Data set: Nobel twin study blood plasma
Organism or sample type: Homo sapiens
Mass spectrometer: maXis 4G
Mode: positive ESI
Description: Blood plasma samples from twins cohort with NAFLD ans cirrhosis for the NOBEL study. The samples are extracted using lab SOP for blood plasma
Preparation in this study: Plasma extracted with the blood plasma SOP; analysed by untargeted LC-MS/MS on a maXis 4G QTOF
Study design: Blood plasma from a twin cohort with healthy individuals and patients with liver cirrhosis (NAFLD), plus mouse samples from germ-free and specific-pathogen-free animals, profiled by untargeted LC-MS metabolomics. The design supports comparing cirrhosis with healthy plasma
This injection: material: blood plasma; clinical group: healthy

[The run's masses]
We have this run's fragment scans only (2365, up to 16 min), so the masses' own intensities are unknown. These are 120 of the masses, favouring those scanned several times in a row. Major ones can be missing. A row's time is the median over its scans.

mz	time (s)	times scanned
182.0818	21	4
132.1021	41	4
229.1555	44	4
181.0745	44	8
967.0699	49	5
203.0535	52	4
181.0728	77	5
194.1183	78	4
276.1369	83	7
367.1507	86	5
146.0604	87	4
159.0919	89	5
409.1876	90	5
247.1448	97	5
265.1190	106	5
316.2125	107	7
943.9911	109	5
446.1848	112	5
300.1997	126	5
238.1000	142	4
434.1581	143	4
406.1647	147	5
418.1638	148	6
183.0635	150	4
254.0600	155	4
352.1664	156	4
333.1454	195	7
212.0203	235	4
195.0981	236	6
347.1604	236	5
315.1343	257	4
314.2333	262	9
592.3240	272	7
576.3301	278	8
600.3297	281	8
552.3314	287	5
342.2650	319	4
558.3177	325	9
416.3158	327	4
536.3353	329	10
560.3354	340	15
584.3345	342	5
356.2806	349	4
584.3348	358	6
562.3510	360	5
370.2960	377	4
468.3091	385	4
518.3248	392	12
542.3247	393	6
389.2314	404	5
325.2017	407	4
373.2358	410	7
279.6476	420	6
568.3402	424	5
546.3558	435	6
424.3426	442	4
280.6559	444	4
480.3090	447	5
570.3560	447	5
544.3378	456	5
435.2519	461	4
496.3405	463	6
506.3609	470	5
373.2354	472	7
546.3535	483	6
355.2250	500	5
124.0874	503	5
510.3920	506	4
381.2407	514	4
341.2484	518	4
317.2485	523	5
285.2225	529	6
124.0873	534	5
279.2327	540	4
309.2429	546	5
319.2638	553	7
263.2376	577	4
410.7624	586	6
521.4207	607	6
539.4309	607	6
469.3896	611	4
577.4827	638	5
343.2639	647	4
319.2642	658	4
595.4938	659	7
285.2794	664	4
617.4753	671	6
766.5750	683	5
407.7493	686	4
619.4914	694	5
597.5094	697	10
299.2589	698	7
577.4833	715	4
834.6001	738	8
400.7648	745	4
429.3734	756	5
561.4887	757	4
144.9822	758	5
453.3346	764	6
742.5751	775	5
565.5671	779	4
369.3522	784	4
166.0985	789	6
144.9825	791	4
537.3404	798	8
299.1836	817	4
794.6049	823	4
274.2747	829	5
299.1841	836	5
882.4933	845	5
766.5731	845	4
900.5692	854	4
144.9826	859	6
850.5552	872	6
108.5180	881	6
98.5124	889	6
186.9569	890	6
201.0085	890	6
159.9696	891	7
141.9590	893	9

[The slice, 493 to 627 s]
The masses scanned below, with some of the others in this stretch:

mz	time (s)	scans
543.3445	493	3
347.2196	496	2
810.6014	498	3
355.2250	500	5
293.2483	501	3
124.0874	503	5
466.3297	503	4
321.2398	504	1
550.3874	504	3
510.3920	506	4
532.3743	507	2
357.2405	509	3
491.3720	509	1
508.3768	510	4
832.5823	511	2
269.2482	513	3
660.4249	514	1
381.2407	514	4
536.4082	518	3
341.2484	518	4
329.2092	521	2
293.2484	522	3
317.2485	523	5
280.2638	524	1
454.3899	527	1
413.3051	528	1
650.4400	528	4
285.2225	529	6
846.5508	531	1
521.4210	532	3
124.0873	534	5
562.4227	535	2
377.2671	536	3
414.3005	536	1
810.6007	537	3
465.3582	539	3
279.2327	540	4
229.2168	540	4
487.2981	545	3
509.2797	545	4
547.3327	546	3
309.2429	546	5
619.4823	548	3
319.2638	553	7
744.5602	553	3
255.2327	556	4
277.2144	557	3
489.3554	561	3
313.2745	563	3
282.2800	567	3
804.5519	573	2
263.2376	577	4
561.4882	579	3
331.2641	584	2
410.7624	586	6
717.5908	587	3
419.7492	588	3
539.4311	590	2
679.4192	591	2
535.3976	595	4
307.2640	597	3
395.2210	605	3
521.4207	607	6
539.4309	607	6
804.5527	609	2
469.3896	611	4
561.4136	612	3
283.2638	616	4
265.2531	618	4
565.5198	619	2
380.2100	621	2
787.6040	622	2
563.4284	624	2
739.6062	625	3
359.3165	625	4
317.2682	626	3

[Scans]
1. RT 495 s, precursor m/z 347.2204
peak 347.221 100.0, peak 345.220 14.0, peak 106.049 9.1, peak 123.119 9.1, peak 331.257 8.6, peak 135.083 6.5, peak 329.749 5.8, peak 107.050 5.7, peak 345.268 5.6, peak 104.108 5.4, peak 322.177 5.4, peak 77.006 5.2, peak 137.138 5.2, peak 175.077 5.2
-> Tentative composition C19H32NaO4+. Another ion of the same compound would help confirm this.

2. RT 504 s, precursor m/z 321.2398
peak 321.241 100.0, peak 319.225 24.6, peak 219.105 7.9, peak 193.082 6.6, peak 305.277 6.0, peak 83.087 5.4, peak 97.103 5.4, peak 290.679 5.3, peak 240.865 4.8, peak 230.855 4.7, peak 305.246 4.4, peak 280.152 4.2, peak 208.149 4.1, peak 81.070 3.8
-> Ion formula C18H34NaO3+; adduct and structure open. Another ion of the same compound would help confirm this.

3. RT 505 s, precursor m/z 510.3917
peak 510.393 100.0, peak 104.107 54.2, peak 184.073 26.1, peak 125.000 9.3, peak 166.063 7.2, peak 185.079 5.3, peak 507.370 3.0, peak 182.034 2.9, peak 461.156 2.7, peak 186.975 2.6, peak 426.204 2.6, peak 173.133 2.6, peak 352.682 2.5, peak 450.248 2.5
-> Peaks explained: 184.073 C5H15NO4P+, 166.063 C5H13NO3P+, 125.000 C2H6O4P+, 104.107 C5H14NO+. Likely formula C26H56NO6P ([M+H]+, ion C26H57NO6P+). Estimated probability 0.82.

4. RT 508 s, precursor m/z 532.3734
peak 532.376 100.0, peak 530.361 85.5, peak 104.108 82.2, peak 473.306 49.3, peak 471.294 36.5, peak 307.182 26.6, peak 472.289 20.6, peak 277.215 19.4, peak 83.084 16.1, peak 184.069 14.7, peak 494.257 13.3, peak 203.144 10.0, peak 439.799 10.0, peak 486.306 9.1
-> Comes out with scan 3, and together they fit one molecule, C26H56NO6P, as [M+H]+ there and [M+Na]+ here. So this ion is probably C26H56NNaO6P+.

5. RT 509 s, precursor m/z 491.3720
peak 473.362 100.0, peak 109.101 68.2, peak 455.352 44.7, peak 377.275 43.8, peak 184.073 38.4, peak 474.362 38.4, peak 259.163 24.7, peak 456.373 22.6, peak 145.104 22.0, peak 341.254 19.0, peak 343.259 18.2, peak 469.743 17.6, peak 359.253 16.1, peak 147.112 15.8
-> Losses from the precursor: H2O to 473.362, 2 H2O to 455.352. Fragments with one fitting formula: 109.101 C8H13+. Formula: undetermined. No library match.

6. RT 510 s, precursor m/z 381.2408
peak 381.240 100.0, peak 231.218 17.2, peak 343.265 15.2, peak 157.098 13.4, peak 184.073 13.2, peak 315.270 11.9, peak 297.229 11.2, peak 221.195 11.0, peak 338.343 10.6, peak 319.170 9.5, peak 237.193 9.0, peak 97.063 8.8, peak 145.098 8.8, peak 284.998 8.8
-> Fragments with one fitting formula: 157.098 C7H13N2O2+, 145.098 C6H13N2O2+. Formula: undetermined. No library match.

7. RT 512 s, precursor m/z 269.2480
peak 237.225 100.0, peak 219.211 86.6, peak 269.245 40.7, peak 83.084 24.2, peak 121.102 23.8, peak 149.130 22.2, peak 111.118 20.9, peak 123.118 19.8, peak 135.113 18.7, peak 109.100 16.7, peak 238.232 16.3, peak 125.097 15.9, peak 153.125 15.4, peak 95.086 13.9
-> Ion formula C17H33O2+; adduct and structure open. This scan alone may not settle the call.

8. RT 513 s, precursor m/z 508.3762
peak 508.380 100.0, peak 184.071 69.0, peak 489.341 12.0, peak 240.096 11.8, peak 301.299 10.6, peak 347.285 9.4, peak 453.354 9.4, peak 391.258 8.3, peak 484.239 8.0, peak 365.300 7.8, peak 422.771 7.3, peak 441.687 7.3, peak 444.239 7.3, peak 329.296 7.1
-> Tentative composition C26H55NO6P+.

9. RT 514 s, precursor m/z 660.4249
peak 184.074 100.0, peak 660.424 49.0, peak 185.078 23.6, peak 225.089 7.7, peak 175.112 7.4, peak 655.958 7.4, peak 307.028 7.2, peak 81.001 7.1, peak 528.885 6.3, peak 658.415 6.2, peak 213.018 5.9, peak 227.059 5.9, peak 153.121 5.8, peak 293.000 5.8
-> Assigned product ions: 225.089 C8H18O5P+, 184.074 C5H15NO4P+, 175.112 C12H15O+. Tentative composition C34H63NO9P+. Estimated probability 0.74. Likely class: Glycerophospholipids.

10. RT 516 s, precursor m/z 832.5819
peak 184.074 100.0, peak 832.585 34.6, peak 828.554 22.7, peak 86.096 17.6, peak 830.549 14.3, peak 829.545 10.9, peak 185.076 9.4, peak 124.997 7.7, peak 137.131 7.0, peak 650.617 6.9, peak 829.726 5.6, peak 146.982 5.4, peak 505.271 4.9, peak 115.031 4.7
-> Probably PC 40:7, C48H82NO8P, as [M+H]+. This scan alone may not settle the call. Estimated probability 0.86.

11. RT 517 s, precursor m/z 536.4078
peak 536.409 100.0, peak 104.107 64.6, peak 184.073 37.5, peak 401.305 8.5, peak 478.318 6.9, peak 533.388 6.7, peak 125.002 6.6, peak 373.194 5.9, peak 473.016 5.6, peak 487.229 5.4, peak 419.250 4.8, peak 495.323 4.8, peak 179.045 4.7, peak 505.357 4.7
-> Likely formula C28H58NO6P ([M+H]+, ion C28H59NO6P+). Estimated probability 0.81.

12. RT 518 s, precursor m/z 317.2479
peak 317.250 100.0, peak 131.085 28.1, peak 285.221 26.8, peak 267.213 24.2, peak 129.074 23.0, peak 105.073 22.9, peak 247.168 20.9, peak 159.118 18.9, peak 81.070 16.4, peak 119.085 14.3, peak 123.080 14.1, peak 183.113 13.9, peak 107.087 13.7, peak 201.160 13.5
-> Losses from the precursor: CH4O to 285.221. Fragment formulas: 285.221 C20H29O+, 247.168 C16H23O2+, 159.118 C12H15+, 131.085 C10H11+. Ion formula C21H33O2+; adduct and structure open.

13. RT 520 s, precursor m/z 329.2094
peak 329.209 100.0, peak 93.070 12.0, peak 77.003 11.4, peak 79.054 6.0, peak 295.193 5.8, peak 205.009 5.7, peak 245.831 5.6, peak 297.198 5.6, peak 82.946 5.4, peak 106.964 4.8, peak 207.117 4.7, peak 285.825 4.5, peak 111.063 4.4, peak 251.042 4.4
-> Peaks explained: 93.070 C7H9+, 79.054 C6H7+. Tentatively Oxandrolone, CC12COC(=O)CC1CCC1C2CCC2(C)C1CCC2(C)O (C19H30O3, [M+Na]+).

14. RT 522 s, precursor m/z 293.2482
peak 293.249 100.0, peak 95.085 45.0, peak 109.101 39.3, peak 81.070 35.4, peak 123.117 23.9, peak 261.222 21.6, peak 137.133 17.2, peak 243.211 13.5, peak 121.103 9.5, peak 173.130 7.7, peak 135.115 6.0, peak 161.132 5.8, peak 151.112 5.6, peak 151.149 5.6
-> Losses from the precursor: CH4O to 261.222. Assigned ions: 123.117 C9H15+, 109.101 C8H13+, 95.085 C7H11+, 81.070 C6H9+. Tentatively the lipid FA 18:3 methyl ester (C19H32O2, [M+H]+). Estimated probability 0.52.

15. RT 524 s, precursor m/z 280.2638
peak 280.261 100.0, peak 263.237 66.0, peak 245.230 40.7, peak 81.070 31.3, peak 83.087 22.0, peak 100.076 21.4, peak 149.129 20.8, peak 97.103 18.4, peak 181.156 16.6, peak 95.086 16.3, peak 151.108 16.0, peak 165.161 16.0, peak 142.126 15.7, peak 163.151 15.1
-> Losses from the precursor: NH3 to 263.237. Fragments with one fitting formula: 100.076 C5H10NO+, 95.086 C7H11+, 81.070 C6H9+. Formula: undetermined. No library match.

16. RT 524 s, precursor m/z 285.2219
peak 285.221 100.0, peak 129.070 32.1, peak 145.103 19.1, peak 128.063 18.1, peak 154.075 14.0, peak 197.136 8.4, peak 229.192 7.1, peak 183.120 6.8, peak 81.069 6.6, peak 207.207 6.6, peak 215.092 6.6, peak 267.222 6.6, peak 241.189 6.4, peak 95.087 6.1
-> Assigned ions: 129.070 C10H9+, 95.087 C7H11+. Tentative composition C20H29O+.

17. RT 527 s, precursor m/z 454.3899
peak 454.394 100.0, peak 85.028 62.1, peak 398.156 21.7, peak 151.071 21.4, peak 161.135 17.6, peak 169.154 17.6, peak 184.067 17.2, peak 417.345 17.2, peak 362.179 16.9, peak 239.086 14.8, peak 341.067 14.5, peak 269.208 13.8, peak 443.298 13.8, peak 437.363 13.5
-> Losses from the precursor: NH3 to 437.363. Fragments with one fitting formula: 85.028 C4H5O2+. Formula: undetermined. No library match.

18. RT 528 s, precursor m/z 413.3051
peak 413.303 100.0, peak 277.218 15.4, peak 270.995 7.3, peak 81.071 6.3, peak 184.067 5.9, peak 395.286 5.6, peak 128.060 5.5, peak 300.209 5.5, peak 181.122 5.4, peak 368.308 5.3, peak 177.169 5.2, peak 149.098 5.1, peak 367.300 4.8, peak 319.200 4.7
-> Losses from the precursor: CH2O2 to 367.300. Fragments with one fitting formula: 81.071 C6H9+. Formula: undetermined. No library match.

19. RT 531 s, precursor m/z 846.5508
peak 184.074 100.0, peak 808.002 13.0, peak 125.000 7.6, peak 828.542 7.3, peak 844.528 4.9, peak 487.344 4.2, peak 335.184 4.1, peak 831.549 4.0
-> Peaks explained: 184.074 C5H15NO4P+, 125.000 C2H6O4P+. Likely formula C44H80NO12P ([M+H]+, ion C44H81NO12P+). Estimated probability 0.76.

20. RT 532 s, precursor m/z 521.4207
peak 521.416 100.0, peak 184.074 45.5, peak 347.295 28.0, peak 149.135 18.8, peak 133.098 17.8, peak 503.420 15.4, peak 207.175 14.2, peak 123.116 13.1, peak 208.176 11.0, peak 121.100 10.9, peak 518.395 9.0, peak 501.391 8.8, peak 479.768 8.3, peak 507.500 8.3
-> Formula: undetermined. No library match.

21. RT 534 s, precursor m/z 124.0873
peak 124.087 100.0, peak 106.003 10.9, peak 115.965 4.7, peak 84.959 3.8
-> Ion formula C6H10N3+; adduct and structure open. This scan alone may not settle the call.

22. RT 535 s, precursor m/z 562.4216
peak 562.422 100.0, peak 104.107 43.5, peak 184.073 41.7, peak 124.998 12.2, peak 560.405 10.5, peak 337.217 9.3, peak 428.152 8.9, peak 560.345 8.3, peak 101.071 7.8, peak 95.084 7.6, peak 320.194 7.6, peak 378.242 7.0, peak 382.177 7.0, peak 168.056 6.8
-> Tentatively the lipid LPC O-22:2 (C30H60NO6P, [M+H]+).

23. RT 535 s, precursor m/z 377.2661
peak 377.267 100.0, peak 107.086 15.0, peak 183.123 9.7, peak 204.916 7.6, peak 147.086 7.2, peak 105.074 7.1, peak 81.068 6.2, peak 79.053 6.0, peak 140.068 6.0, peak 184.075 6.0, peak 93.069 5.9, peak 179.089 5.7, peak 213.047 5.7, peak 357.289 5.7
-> Fragments with one fitting formula: 107.086 C8H11+, 93.069 C7H9+. Formula: undetermined. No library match.

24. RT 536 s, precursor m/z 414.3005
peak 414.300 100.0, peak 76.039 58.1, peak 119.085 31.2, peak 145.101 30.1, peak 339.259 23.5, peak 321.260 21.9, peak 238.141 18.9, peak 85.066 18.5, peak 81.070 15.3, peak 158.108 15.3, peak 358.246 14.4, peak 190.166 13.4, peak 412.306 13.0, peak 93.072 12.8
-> Fragment formulas: 119.085 C9H11+, 76.039 C2H6NO2+. Tentative composition C26H40NO3+.

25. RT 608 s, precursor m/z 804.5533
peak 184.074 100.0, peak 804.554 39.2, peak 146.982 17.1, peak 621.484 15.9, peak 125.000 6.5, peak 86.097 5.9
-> Assigned product ions: 184.074 C5H15NO4P+, 125.000 C2H6O4P+, 86.097 C5H12N+. Lipid PC 38:7 (C46H78NO8P, [M+H]+); chains and positions are not fixed. Estimated probability 0.94.

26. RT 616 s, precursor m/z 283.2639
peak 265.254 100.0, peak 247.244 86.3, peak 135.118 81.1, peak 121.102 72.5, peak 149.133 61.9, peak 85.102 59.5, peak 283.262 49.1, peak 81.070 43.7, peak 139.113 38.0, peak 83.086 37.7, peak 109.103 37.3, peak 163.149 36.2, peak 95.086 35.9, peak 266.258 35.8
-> Ion formula C18H35O2+; adduct and structure open. Estimated probability 1.00.

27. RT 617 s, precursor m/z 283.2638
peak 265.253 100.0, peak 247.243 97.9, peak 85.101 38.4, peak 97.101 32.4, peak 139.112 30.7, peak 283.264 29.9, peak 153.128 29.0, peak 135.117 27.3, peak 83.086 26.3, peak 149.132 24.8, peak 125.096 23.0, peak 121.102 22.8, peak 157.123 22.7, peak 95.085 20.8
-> Ion formula C18H35O2+; adduct and structure open. Estimated probability 1.00.

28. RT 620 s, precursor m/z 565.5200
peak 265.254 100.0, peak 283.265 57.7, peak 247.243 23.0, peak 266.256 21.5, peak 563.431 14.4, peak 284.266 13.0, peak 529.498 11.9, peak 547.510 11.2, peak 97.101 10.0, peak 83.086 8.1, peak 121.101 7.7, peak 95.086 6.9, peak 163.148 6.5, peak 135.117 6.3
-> Assigned ions: 547.510 C36H67O3+, 529.498 C36H65O2+, 283.265 C18H35O2+, 265.254 C18H33O+, 247.243 C18H31+, 97.101 C7H13+. Ion formula C36H69O4+; adduct and structure open. Estimated probability 1.00. Likely class: Fatty Acyls.

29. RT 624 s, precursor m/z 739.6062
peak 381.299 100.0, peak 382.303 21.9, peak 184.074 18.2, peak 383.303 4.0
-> Ion formula C42H84NaO8+; adduct and structure open. Estimated probability 0.96.

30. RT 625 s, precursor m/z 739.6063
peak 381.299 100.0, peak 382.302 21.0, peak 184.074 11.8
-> Ion formula C42H84NaO8+; adduct and structure open. Estimated probability 0.96.

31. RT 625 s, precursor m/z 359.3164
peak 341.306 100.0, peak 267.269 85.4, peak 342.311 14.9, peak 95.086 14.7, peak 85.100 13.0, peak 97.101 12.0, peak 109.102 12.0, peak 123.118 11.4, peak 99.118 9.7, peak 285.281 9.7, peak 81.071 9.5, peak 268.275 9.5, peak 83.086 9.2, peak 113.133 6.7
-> Losses from the precursor: H2O to 341.306. Assigned product ions: 341.306 C21H41O3+, 267.269 C18H35O+. Probably MG 18:0, C21H42O4, as [M+H]+. Estimated probability 0.76.

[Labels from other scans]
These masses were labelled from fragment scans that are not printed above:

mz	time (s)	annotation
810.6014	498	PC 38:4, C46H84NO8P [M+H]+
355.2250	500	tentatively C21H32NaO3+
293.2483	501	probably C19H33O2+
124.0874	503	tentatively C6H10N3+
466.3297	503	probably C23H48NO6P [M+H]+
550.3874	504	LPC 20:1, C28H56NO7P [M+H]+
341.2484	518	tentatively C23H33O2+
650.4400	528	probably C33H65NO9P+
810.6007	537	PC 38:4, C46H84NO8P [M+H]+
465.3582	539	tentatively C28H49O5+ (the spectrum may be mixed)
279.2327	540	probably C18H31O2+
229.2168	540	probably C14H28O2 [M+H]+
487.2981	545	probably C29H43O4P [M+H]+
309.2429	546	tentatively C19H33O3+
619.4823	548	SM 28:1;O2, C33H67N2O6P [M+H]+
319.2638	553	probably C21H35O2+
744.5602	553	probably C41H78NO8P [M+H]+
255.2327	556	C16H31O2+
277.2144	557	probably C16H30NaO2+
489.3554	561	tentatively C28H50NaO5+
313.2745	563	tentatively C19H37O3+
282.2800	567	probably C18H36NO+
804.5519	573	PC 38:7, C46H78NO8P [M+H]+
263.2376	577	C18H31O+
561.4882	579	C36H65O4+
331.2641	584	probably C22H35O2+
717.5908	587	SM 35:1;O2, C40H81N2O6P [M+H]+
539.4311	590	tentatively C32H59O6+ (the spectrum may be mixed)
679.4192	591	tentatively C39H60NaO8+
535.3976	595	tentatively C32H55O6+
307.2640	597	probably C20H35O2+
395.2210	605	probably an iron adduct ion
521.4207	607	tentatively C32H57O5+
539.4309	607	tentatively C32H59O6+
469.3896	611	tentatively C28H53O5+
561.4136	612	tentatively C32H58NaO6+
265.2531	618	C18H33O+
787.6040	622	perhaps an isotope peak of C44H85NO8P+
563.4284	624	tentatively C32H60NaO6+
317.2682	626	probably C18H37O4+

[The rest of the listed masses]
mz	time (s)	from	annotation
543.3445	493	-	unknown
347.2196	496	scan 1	tentatively C19H32NaO4+
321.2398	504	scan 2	probably C18H34NaO3+
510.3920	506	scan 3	probably C26H56NO6P [M+H]+
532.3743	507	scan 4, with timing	probably [M+Na]+ of the molecule that gives 510.3920 (C26H56NO6P)
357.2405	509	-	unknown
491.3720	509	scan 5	unknown
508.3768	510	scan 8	tentatively C26H55NO6P+
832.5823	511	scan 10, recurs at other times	likely PC 40:7, C48H82NO8P [M+H]+ (perhaps background, or a peak's tail)
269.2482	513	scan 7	probably C17H33O2+
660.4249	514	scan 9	tentatively C34H63NO9P+
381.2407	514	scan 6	unknown
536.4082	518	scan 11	probably C28H58NO6P [M+H]+
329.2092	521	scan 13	tentatively Oxandrolone, C19H30O3 [M+Na]+
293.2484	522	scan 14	tentatively FA 18:3 methyl ester, C19H32O2 [M+H]+
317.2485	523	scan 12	probably C21H33O2+
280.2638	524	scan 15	unknown
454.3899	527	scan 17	unknown
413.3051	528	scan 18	unknown
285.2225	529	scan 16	tentatively C20H29O+
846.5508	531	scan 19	probably C44H80NO12P [M+H]+
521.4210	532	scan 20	unknown
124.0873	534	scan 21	probably C6H10N3+
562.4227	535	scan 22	tentatively LPC O-22:2, C30H60NO6P [M+H]+
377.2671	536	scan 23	unknown
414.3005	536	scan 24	tentatively C26H40NO3+
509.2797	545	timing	probably [M+Na]+ of the molecule that gives 487.2981 (C29H43O4P)
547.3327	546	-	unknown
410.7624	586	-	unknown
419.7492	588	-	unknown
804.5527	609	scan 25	PC 38:7, C46H78NO8P [M+H]+
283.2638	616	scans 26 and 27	C18H35O2+
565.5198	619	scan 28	C36H69O4+
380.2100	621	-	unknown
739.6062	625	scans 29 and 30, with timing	probably [2M+Na]+ of the molecule that gives 359.3165 (likely MG 18:0)
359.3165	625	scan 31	likely MG 18:0, C21H42O4 [M+H]+

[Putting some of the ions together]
- At 506 s, 2 masses probably come from one molecule, C26H56NO6P: 510.3920 [M+H]+ and 532.3743 [M+Na]+.
- At 545 s, 2 masses probably come from one molecule, C29H43O4P: 487.2981 [M+H]+ and 509.2797 [M+Na]+.
- At 625 s, 2 masses probably come from one molecule, likely MG 18:0 (C21H42O4): 359.3165 [M+H]+ and 739.6062 [2M+Na]+.